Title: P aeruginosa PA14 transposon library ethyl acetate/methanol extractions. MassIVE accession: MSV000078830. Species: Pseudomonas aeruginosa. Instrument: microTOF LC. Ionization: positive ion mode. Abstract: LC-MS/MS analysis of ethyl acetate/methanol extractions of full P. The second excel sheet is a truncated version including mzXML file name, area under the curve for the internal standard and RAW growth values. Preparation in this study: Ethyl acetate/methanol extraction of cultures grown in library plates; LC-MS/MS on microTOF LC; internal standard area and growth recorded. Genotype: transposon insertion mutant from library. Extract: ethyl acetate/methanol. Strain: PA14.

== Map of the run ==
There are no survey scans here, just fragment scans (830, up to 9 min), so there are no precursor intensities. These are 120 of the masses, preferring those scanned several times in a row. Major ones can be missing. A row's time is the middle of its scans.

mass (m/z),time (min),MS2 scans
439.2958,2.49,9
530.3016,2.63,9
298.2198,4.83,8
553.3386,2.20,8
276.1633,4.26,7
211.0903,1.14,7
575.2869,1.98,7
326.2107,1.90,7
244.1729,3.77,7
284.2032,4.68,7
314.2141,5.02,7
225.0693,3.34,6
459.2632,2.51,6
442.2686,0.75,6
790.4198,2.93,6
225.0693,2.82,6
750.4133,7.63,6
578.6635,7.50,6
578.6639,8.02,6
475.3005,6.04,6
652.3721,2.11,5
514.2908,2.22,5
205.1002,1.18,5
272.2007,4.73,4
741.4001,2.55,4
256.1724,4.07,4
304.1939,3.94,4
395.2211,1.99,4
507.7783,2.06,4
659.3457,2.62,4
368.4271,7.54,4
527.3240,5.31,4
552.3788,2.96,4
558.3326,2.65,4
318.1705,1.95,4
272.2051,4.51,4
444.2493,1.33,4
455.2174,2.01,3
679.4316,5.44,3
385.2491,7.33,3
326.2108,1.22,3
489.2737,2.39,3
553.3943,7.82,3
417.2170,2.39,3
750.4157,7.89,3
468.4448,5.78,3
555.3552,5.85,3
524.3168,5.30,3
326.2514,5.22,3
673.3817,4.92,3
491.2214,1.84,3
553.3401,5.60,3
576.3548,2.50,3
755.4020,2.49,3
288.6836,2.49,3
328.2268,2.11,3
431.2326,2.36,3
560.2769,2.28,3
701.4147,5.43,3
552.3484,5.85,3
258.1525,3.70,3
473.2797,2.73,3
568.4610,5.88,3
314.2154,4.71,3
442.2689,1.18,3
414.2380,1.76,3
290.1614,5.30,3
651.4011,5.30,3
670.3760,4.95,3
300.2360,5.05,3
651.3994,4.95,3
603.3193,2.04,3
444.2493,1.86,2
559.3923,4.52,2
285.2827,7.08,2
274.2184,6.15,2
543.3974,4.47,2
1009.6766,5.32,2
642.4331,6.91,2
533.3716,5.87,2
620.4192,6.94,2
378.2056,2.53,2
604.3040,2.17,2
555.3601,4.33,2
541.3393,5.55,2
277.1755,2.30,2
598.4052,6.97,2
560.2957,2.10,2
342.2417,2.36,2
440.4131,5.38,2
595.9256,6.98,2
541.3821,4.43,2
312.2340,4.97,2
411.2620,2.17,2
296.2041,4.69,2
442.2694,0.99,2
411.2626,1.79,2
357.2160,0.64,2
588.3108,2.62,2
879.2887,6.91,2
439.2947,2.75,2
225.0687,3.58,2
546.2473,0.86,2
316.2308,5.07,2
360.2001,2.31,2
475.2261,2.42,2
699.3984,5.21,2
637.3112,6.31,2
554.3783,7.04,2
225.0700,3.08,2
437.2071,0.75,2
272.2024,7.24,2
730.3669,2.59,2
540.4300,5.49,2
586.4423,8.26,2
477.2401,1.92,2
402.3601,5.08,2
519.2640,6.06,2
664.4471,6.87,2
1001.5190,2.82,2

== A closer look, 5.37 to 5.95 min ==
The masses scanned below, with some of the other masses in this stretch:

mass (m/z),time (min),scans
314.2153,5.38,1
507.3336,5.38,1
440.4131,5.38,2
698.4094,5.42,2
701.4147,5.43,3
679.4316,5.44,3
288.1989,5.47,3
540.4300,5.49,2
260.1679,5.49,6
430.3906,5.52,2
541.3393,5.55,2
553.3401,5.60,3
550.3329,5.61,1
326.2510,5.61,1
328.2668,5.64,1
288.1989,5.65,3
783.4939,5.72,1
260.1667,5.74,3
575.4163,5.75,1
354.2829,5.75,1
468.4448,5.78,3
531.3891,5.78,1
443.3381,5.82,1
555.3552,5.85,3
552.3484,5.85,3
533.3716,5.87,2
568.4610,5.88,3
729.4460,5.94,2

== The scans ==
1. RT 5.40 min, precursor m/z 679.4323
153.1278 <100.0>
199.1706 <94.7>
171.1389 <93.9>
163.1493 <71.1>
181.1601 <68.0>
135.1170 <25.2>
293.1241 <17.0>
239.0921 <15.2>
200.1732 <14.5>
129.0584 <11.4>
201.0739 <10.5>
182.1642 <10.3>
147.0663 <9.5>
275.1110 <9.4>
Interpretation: [M+H]+ of C34H62O13; a weak lead is CCCCCCCCCC(CC(=O)O)OC(=O)CC(CCCCCCC)OC1OC(C)C(O)C(O)C1OC1OC(C)C(O)C(O)C1O or something close to it.
Assigned peaks: 135.1170 C10H15+; 147.0663 C6H11O4+; 153.1278 C10H17O+; 163.1493 C12H19+; 171.1389 C10H19O2+; 181.1601 C12H21O+; 199.1706 C12H23O2+; 201.0739 C9H13O5+; 239.0921 C12H15O5+; 275.1110 C12H19O7+; 293.1241 C12H21O8+
Candidates for C34H62O13 [M+H]+, with the chance of each: CCCCCCCCCC(CC(=O)O)OC(=O)CC(CCCCCCC)OC1OC(C)C(O)C(O)C1OC1OC(C)C(O)C(O)C1O (16%); CCCCCCCCCC(CC(=O)OC(CCCCCCC)CC(=O)O)OC1OC(C)C(O)C(O)C1OC1OC(C)C(O)C(O)C1O (14%); CCCCCCCCCC(CC(=O)O)OC(=O)CC(CCCCCCC)OC1OC(C)C(O)C(OC2OC(C)C(O)C(O)C2O)C1O (4%); other (66%)

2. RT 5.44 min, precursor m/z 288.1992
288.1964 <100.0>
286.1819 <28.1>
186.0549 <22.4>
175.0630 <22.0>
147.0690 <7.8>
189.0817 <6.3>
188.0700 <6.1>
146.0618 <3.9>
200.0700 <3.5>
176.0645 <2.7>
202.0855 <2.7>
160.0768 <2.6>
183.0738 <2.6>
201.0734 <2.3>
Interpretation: Probably not a sample metabolite as such: calcium adduct ion, CaC17H30N+.

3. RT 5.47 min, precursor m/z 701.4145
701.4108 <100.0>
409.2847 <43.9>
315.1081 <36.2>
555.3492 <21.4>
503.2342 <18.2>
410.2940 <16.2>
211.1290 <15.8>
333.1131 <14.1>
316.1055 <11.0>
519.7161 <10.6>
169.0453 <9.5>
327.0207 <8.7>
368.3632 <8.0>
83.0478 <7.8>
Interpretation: Appears at about the same time as scan 1, and the two masses fit one molecule, C34H62O13, as [M+H]+ there and [M+Na]+ here. So this ion is probably C34H62NaO13+.
Assigned peaks: 169.0453 C6H10NaO4+; 211.1290 C10H20NaO3+; 555.3492 C28H52NaO9+; 701.4108 C34H62NaO13+ precursor
Candidates for C34H62O13 [M+Na]+, with the chance of each: CCCCCCCCCC(CC(=O)O)OC(=O)CC(CCCCCCC)OC1OC(C)C(O)C(O)C1OC1OC(C)C(O)C(O)C1O (28%); other (72%)

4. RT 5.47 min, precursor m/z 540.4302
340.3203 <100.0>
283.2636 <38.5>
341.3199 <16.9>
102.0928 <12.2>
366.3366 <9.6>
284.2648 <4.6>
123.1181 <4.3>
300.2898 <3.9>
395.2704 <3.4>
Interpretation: Ion C31H58NO6+, likely [M+H]+ of C31H57NO6; structure open.
Assigned peaks: 102.0928 C5H12NO+; 123.1181 C9H15+; 283.2636 C18H35O2+; 340.3203 C21H42NO2+; 366.3366 C23H44NO2+
Candidates for C31H57NO6 [M+H]+, with the chance of each: CCCCCCCCCCCCCCCC(=O)OCCN1C(C)(C)CC(OC(=O)CCC(=O)O)CC1(C)C (in silico) (23%); other (77%)

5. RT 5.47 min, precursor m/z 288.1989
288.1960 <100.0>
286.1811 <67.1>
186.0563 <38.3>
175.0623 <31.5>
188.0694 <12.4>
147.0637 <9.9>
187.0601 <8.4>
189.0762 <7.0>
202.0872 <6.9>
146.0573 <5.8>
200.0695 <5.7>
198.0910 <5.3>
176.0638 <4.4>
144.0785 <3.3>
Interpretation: Probably not a sample metabolite as such: calcium adduct ion, CaC17H30N+.

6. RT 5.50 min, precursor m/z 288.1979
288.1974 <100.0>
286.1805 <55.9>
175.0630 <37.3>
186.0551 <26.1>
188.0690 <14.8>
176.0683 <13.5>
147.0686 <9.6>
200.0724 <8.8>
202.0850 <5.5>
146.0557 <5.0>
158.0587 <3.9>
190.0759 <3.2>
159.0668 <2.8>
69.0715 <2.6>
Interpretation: Probably not a sample metabolite as such: calcium adduct ion, CaC17H30N+.

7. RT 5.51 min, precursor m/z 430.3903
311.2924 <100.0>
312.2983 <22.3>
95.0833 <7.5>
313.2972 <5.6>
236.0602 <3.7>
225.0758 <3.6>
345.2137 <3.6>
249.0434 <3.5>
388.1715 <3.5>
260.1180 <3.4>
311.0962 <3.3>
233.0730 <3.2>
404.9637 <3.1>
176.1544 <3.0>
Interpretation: [M]+ of C25H52NO4; a weak lead is bis(2-hydroxyethyl)-methyl-(2-octadecanoyloxyethyl)azanium, CCCCCCCCCCCCCCCCCC(=O)OCC[N+](C)(CCO)CCO or something close to it.
Assigned peaks: 311.2924 C20H39O2+

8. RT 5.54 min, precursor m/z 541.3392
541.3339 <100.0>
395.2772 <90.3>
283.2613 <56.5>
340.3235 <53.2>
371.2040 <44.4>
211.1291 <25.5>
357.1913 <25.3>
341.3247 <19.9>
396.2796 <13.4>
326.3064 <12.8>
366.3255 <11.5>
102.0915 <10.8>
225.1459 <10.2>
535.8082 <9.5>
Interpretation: Ion C27H50NaO9+, likely [M+Na]+ of C27H50O9; structure open. A better scan would help confirm this.
Assigned peaks: 211.1291 C10H20NaO3+; 283.2613 C18H35O2+; 395.2772 C21H40NaO5+; 541.3339 C27H50NaO9+ precursor
Candidates for C27H50O9 [M+Na]+, with the chance of each: CCCCCCCCC(CC(=O)OC(CCCCCCC)CC(=O)O)OC1OC(C)C(O)C(O)C1O (5%); CCCCCCCCC(CC(=O)O)OC(=O)CC(CCCCCCC)OC1OC(C)C(O)C(O)C1O (in silico) (5%); other (90%)

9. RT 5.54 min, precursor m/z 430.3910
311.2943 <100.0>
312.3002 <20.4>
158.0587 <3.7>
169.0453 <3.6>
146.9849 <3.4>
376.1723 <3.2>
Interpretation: [M]+ of C25H52NO4; a weak lead is bis(2-hydroxyethyl)-methyl-(2-octadecanoyloxyethyl)azanium, CCCCCCCCCCCCCCCCCC(=O)OCC[N+](C)(CCO)CCO or something close to it.
Assigned peaks: 311.2943 C20H39O2+

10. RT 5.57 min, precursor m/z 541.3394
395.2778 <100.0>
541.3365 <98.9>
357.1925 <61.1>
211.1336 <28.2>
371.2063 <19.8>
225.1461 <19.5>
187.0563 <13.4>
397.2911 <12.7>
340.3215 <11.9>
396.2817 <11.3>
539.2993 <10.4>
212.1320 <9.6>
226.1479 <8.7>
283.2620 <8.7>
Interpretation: Ion C27H50NaO9+, likely [M+Na]+ of C27H50O9; structure open. A better scan would help confirm this.
Assigned peaks: 211.1336 C12H19O3+; 283.2620 C18H35O2+; 395.2778 C21H40NaO5+; 541.3365 C27H50NaO9+ precursor
Candidates for C27H50O9 [M+Na]+, with the chance of each: CCCCCCCCC(CC(=O)OC(CCCCCCC)CC(=O)O)OC1OC(C)C(O)C(O)C1O (5%); CCCCCCCCC(CC(=O)O)OC(=O)CC(CCCCCCC)OC1OC(C)C(O)C(O)C1O (in silico) (5%); other (90%)

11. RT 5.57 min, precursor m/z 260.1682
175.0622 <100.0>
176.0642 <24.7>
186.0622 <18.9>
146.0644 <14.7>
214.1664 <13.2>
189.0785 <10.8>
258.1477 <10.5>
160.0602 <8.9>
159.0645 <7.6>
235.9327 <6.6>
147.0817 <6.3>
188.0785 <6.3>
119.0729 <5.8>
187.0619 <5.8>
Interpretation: Probably not a sample metabolite as such: calcium adduct ion, CaC15H26N+.

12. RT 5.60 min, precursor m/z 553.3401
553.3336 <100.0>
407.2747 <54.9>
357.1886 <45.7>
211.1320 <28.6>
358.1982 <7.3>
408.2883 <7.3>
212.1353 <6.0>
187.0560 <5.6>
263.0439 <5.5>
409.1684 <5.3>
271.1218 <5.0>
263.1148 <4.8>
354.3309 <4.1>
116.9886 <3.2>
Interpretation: Ion C28H50NaO9+, likely [M+Na]+ of C28H50O9; structure open.
Assigned peaks: 263.1148 C11H19O7+; 407.2747 C22H40NaO5+; 553.3336 C28H50NaO9+ precursor
Candidates for C28H50O9 [M+Na]+, with the chance of each: CCCCCCC=CCC(CC(=O)OC(CCCCCCC)CC(=O)O)OC1OC(C)C(O)C(O)C1O (12%); CCCCCCCC=CC(CC(=O)O)OC(=O)CC(CCCCCCC)OC1OC(C)C(O)C(O)C1O (in silico) (11%); other (77%)

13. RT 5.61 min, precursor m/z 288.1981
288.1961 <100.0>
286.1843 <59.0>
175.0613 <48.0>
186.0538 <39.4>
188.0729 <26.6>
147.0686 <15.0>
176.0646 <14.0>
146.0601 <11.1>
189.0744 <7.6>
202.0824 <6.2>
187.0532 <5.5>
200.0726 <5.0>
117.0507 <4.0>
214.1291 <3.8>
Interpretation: Probably not a sample metabolite as such: calcium adduct ion, CaC17H30N+.

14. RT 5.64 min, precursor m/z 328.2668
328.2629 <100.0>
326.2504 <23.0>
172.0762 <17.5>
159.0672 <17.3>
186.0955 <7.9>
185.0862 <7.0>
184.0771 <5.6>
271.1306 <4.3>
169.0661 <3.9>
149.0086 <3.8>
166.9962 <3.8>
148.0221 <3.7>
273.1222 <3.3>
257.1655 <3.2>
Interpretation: Best ion formula, uncertain: C22H34NO+. A better scan would help confirm this.

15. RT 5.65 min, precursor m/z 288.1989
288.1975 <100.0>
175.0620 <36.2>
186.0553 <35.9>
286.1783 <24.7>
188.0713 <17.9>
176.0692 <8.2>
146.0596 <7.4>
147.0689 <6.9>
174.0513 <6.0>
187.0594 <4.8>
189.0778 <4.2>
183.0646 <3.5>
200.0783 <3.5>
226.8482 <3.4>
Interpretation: Probably not a sample metabolite as such: calcium adduct ion, CaC17H30N+.

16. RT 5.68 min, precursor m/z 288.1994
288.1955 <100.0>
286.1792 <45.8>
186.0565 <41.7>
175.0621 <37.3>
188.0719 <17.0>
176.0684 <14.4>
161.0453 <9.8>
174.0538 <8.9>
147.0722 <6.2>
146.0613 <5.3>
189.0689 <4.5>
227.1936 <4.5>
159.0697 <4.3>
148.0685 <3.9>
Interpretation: Probably not a sample metabolite as such: calcium adduct ion, CaC17H30N+.

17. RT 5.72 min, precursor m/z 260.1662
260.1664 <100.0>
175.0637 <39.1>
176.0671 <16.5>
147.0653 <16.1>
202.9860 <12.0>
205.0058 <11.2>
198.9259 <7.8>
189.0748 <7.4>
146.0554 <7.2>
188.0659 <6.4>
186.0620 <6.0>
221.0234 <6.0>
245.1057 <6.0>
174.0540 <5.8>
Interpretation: [M+H]+ of C16H21NO2, probably 2-heptyl-3-hydroxy-4(1H)-Quinolone, CCCCCCCc1nc2ccccc2c(O)c1O.

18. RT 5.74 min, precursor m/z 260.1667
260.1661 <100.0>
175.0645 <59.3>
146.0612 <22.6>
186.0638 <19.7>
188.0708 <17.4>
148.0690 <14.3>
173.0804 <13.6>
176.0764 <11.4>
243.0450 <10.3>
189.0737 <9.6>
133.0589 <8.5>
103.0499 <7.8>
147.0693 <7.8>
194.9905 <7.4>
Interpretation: [M+H]+ of C16H21NO2, probably 2-heptyl-3-hydroxy-4(1H)-Quinolone, CCCCCCCc1nc2ccccc2c(O)c1O.

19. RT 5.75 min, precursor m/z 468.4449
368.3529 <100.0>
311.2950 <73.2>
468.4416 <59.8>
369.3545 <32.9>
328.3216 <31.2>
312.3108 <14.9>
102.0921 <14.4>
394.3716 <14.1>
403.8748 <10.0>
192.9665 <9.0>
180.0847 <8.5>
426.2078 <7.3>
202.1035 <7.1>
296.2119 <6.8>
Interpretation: [M+H]+ of C29H57NO3; a weak lead is CCCCCCCCCCCCCCCCCC(=O)OCCN1C(C)(C)CC(O)CC1(C)C or something close to it.
Assigned peaks: 102.0921 C5H12NO+; 311.2950 C20H39O2+; 328.3216 C20H42NO2+; 368.3529 C23H46NO2+; 394.3716 C25H48NO2+ loss of C4H10O; 468.4416 C29H58NO3+ precursor

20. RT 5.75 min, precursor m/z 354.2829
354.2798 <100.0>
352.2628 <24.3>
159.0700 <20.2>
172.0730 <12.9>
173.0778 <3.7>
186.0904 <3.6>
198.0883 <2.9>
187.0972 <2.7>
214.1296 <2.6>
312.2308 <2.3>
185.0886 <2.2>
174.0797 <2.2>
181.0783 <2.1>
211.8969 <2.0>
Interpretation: Best ion formula, uncertain: C24H36NO+. A better scan would help confirm this.

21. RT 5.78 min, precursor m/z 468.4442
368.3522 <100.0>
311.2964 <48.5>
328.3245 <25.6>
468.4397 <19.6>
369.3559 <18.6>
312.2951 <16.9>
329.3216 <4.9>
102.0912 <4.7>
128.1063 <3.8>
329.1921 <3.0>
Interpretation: [M+H]+ of C29H57NO3; a weak lead is CCCCCCCCCCCCCCCCCC(=O)OCCN1C(C)(C)CC(O)CC1(C)C or something close to it.
Assigned peaks: 102.0912 C5H12NO+; 311.2964 C20H39O2+; 328.3245 C20H42NO2+; 368.3522 C23H46NO2+; 468.4397 C29H58NO3+ precursor

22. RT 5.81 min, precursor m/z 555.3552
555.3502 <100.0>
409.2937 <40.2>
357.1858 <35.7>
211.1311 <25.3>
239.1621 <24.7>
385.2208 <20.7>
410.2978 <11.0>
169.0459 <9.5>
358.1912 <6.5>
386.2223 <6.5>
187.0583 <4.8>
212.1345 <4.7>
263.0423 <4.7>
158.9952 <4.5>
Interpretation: [M+Na]+ of C28H52O9; a weak lead is CCCCCCCCCC(CC(=O)O)OC(=O)CC(CCCCCCC)OC1OC(C)C(O)C(O)C1O or something close to it.
Assigned peaks: 169.0459 C6H10NaO4+; 357.1858 C16H30NaO7+; 555.3502 C28H52NaO9+ precursor
Candidates for C28H52O9 [M+Na]+, with the chance of each: CCCCCCCCCC(CC(=O)O)OC(=O)CC(CCCCCCC)OC1OC(C)C(O)C(O)C1O (40%); CCCCCCCCCC(CC(=O)OC(CCCCCCC)CC(=O)O)OC1OC(C)C(O)C(O)C1O (15%); other (45%)

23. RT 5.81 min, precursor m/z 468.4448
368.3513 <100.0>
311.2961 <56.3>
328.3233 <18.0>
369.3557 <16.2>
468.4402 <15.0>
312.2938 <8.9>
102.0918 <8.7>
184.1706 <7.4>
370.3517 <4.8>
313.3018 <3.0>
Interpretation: [M+H]+ of C29H57NO3; a weak lead is CCCCCCCCCCCCCCCCCC(=O)OCCN1C(C)(C)CC(O)CC1(C)C or something close to it.
Assigned peaks: 102.0918 C5H12NO+; 184.1706 C11H22NO+; 311.2961 C20H39O2+; 328.3233 C20H42NO2+; 368.3513 C23H46NO2+; 468.4402 C29H58NO3+ precursor

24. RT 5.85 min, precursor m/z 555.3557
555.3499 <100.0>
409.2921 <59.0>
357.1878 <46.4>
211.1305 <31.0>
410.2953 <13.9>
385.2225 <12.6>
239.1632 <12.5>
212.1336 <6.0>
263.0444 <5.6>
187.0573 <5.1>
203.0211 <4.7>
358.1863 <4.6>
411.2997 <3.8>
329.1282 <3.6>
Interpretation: [M+Na]+ of C28H52O9; a weak lead is CCCCCCCCCC(CC(=O)O)OC(=O)CC(CCCCCCC)OC1OC(C)C(O)C(O)C1O or something close to it. Class: Fatty Acyls.
Assigned peaks: 187.0573 C6H12NaO5+; 409.2921 C22H42NaO5+; 555.3499 C28H52NaO9+ precursor
Candidates for C28H52O9 [M+Na]+, with the chance of each: CCCCCCCCCC(CC(=O)O)OC(=O)CC(CCCCCCC)OC1OC(C)C(O)C(O)C1O (40%); CCCCCCCCCC(CC(=O)OC(CCCCCCC)CC(=O)O)OC1OC(C)C(O)C(O)C1O (15%); other (45%)

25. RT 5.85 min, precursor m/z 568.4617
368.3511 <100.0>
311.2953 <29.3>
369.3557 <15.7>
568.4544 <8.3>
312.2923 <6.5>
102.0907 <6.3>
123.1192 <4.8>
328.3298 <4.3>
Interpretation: Ion C33H62NO6+, likely [M+H]+ of C33H61NO6; structure open.
Assigned peaks: 102.0907 C5H12NO+; 311.2953 C20H39O2+; 312.2923 C19H38NO2+; 368.3511 C23H46NO2+; 568.4544 C33H62NO6+ precursor
Candidates for C33H61NO6 [M+H]+, with the chance of each: CCCCCCCCCCCCCCCCCC(=O)OCCN1C(C)(C)CC(OC(=O)CCC(=O)O)CC1(C)C (in silico) (22%); other (78%)

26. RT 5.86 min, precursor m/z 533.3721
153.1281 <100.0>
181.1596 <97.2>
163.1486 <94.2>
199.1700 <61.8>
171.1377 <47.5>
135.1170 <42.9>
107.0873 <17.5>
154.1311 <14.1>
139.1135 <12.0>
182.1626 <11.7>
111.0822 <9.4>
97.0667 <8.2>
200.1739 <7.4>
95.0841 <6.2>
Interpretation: Comes out with scan 22, and together they fit one molecule, C28H52O9, as [M+Na]+ there and [M+H]+ here. From this scan alone: [M+H]+ of C28H52O9; a weak lead is CCCCCCCCCC(CC(=O)OC(CCCCCCC)CC(=O)O)OC1OC(C)C(O)C(O)C1O or something close to it.
Assigned peaks: 95.0841 C7H11+; 107.0873 C8H11+; 111.0822 C7H11O+; 135.1170 C10H15+; 139.1135 C9H15O+; 153.1281 C10H17O+; 163.1486 C12H19+; 171.1377 C10H19O2+; 181.1596 C12H21O+; 199.1700 C12H23O2+
Candidates for C28H52O9 [M+H]+, with the chance of each: CCCCCCCCCC(CC(=O)OC(CCCCCCC)CC(=O)O)OC1OC(C)C(O)C(O)C1O (26%); CCCCCCCCCC(CC(=O)O)OC(=O)CC(CCCCCCC)OC1OC(C)C(O)C(O)C1O (18%); other (56%)

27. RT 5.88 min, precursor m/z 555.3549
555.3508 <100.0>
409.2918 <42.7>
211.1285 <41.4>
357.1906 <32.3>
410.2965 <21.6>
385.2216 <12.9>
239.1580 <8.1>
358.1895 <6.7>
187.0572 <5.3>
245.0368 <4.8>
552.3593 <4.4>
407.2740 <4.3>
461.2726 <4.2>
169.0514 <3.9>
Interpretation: [M+Na]+ of C28H52O9; a weak lead is CCCCCCCCCC(CC(=O)O)OC(=O)CC(CCCCCCC)OC1OC(C)C(O)C(O)C1O or something close to it. Class: Fatty Acyls.
Assigned peaks: 169.0514 C8H9O4+; 187.0572 C6H12NaO5+; 211.1285 C10H20NaO3+; 407.2740 C22H40NaO5+; 409.2918 C22H42NaO5+; 555.3508 C28H52NaO9+ precursor
Candidates for C28H52O9 [M+Na]+, with the chance of each: CCCCCCCCCC(CC(=O)O)OC(=O)CC(CCCCCCC)OC1OC(C)C(O)C(O)C1O (41%); CCCCCCCCCC(CC(=O)OC(CCCCCCC)CC(=O)O)OC1OC(C)C(O)C(O)C1O (14%); other (45%)

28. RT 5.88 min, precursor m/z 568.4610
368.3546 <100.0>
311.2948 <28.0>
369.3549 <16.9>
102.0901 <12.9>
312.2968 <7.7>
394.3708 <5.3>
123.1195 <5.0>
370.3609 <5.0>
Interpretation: Ion C33H62NO6+, likely [M+H]+ of C33H61NO6; structure open.
Assigned peaks: 102.0901 C5H12NO+; 311.2948 C20H39O2+; 368.3546 C23H46NO2+; 394.3708 C25H48NO2+
Candidates for C33H61NO6 [M+H]+, with the chance of each: CCCCCCCCCCCCCCCCCC(=O)OCCN1C(C)(C)CC(OC(=O)CCC(=O)O)CC1(C)C (in silico) (22%); other (78%)

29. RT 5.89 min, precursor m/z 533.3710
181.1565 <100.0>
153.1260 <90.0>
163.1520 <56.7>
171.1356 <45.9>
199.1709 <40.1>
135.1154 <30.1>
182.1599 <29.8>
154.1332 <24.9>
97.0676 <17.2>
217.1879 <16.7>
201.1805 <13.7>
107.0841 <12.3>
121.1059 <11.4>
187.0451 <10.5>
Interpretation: Comes out with scan 22, and the two masses fit one molecule, C28H52O9, as [M+Na]+ there and [M+H]+ here. Without that clue: [M+H]+ of C28H52O9; a weak lead is CCCCCCCCCC(CC(=O)OC(CCCCCCC)CC(=O)O)OC1OC(C)C(O)C(O)C1O or something close to it.
Assigned peaks: 107.0841 C8H11+; 135.1154 C10H15+; 153.1260 C10H17O+; 181.1565 C12H21O+; 187.0451 C4H11O8+; 199.1709 C12H23O2+
Candidates for C28H52O9 [M+H]+, with the chance of each: CCCCCCCCCC(CC(=O)OC(CCCCCCC)CC(=O)O)OC1OC(C)C(O)C(O)C1O (26%); CCCCCCCCCC(CC(=O)O)OC(=O)CC(CCCCCCC)OC1OC(C)C(O)C(O)C1O (18%); other (56%)

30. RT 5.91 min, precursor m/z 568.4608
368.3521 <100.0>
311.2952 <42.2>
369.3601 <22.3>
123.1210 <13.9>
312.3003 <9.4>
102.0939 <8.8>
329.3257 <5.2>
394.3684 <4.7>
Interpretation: Ion C33H62NO6+, likely [M+H]+ of C33H61NO6; structure open.
Assigned peaks: 311.2952 C20H39O2+; 368.3521 C23H46NO2+; 394.3684 C25H48NO2+
Candidates for C33H61NO6 [M+H]+, with the chance of each: CCCCCCCCCCCCCCCCCC(=O)OCCN1C(C)(C)CC(OC(=O)CCC(=O)O)CC1(C)C (in silico) (22%); other (78%)

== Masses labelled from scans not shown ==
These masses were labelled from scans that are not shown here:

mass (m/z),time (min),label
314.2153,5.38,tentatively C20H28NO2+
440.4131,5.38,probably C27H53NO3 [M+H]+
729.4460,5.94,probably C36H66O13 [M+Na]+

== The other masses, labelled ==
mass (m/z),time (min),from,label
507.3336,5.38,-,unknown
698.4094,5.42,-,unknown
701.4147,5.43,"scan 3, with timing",probably [M+Na]+ of the molecule that gives 679.4316 (C34H62O13)
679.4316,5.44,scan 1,"tentatively CCCCCCCCCC(CC(=O)O)OC(=O)CC(CCCCCCC)OC1OC(C)C(O)C(O)C1OC1OC(C)C(O)C(O)C1O or an isomer, C34H62O13 [M+H]+"
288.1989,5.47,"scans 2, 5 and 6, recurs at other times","probably a calcium adduct ion (perhaps background, or a peak's tail)"
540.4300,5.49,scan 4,probably C31H57NO6 [M+H]+
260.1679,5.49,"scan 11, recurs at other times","probably a calcium adduct ion (perhaps background, or a peak's tail)"
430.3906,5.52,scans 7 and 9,"tentatively bis(2-hydroxyethyl)-methyl-(2-octadecanoyloxyethyl)azanium or an isomer, C25H52NO4 [M]+, usually a lab contaminant"
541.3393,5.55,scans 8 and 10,probably C27H50O9 [M+Na]+
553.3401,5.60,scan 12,probably C28H50O9 [M+Na]+
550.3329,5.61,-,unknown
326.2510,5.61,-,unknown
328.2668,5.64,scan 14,tentatively C22H34NO+
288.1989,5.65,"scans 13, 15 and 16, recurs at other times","probably a calcium adduct ion (perhaps background, or a peak's tail)"
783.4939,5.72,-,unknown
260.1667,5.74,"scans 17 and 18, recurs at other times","likely 2-heptyl-3-hydroxy-4(1H)-Quinolone, C16H21NO2 [M+H]+ (perhaps background, or a peak's tail)"
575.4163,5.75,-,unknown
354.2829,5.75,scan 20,tentatively C24H36NO+
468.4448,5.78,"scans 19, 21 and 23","tentatively CCCCCCCCCCCCCCCCCC(=O)OCCN1C(C)(C)CC(O)CC1(C)C or an isomer, C29H57NO3 [M+H]+, usually a lab contaminant"
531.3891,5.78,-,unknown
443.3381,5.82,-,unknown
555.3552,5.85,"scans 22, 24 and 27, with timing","tentatively CCCCCCCCCC(CC(=O)O)OC(=O)CC(CCCCCCC)OC1OC(C)C(O)C(O)C1O or an isomer, C28H52O9 [M+Na]+, though it may just be [M+Na]+ of the molecule that gives 533.3716 (C28H52O9)"
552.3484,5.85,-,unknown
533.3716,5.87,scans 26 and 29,"tentatively CCCCCCCCCC(CC(=O)OC(CCCCCCC)CC(=O)O)OC1OC(C)C(O)C(O)C1O or an isomer, C28H52O9 [M+H]+"
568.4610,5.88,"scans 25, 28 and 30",probably C33H61NO6 [M+H]+

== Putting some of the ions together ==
- At 5.44 min, 2 masses probably come from one molecule, tentatively CCCCCCCCCC(CC(=O)O)OC(=O)CC(CCCCCCC)OC1OC(C)C(O)C(O)C1OC1OC(C)C(O)C(O)C1O or an isomer (C34H62O13): 679.4316 [M+H]+ and 701.4147 [M+Na]+.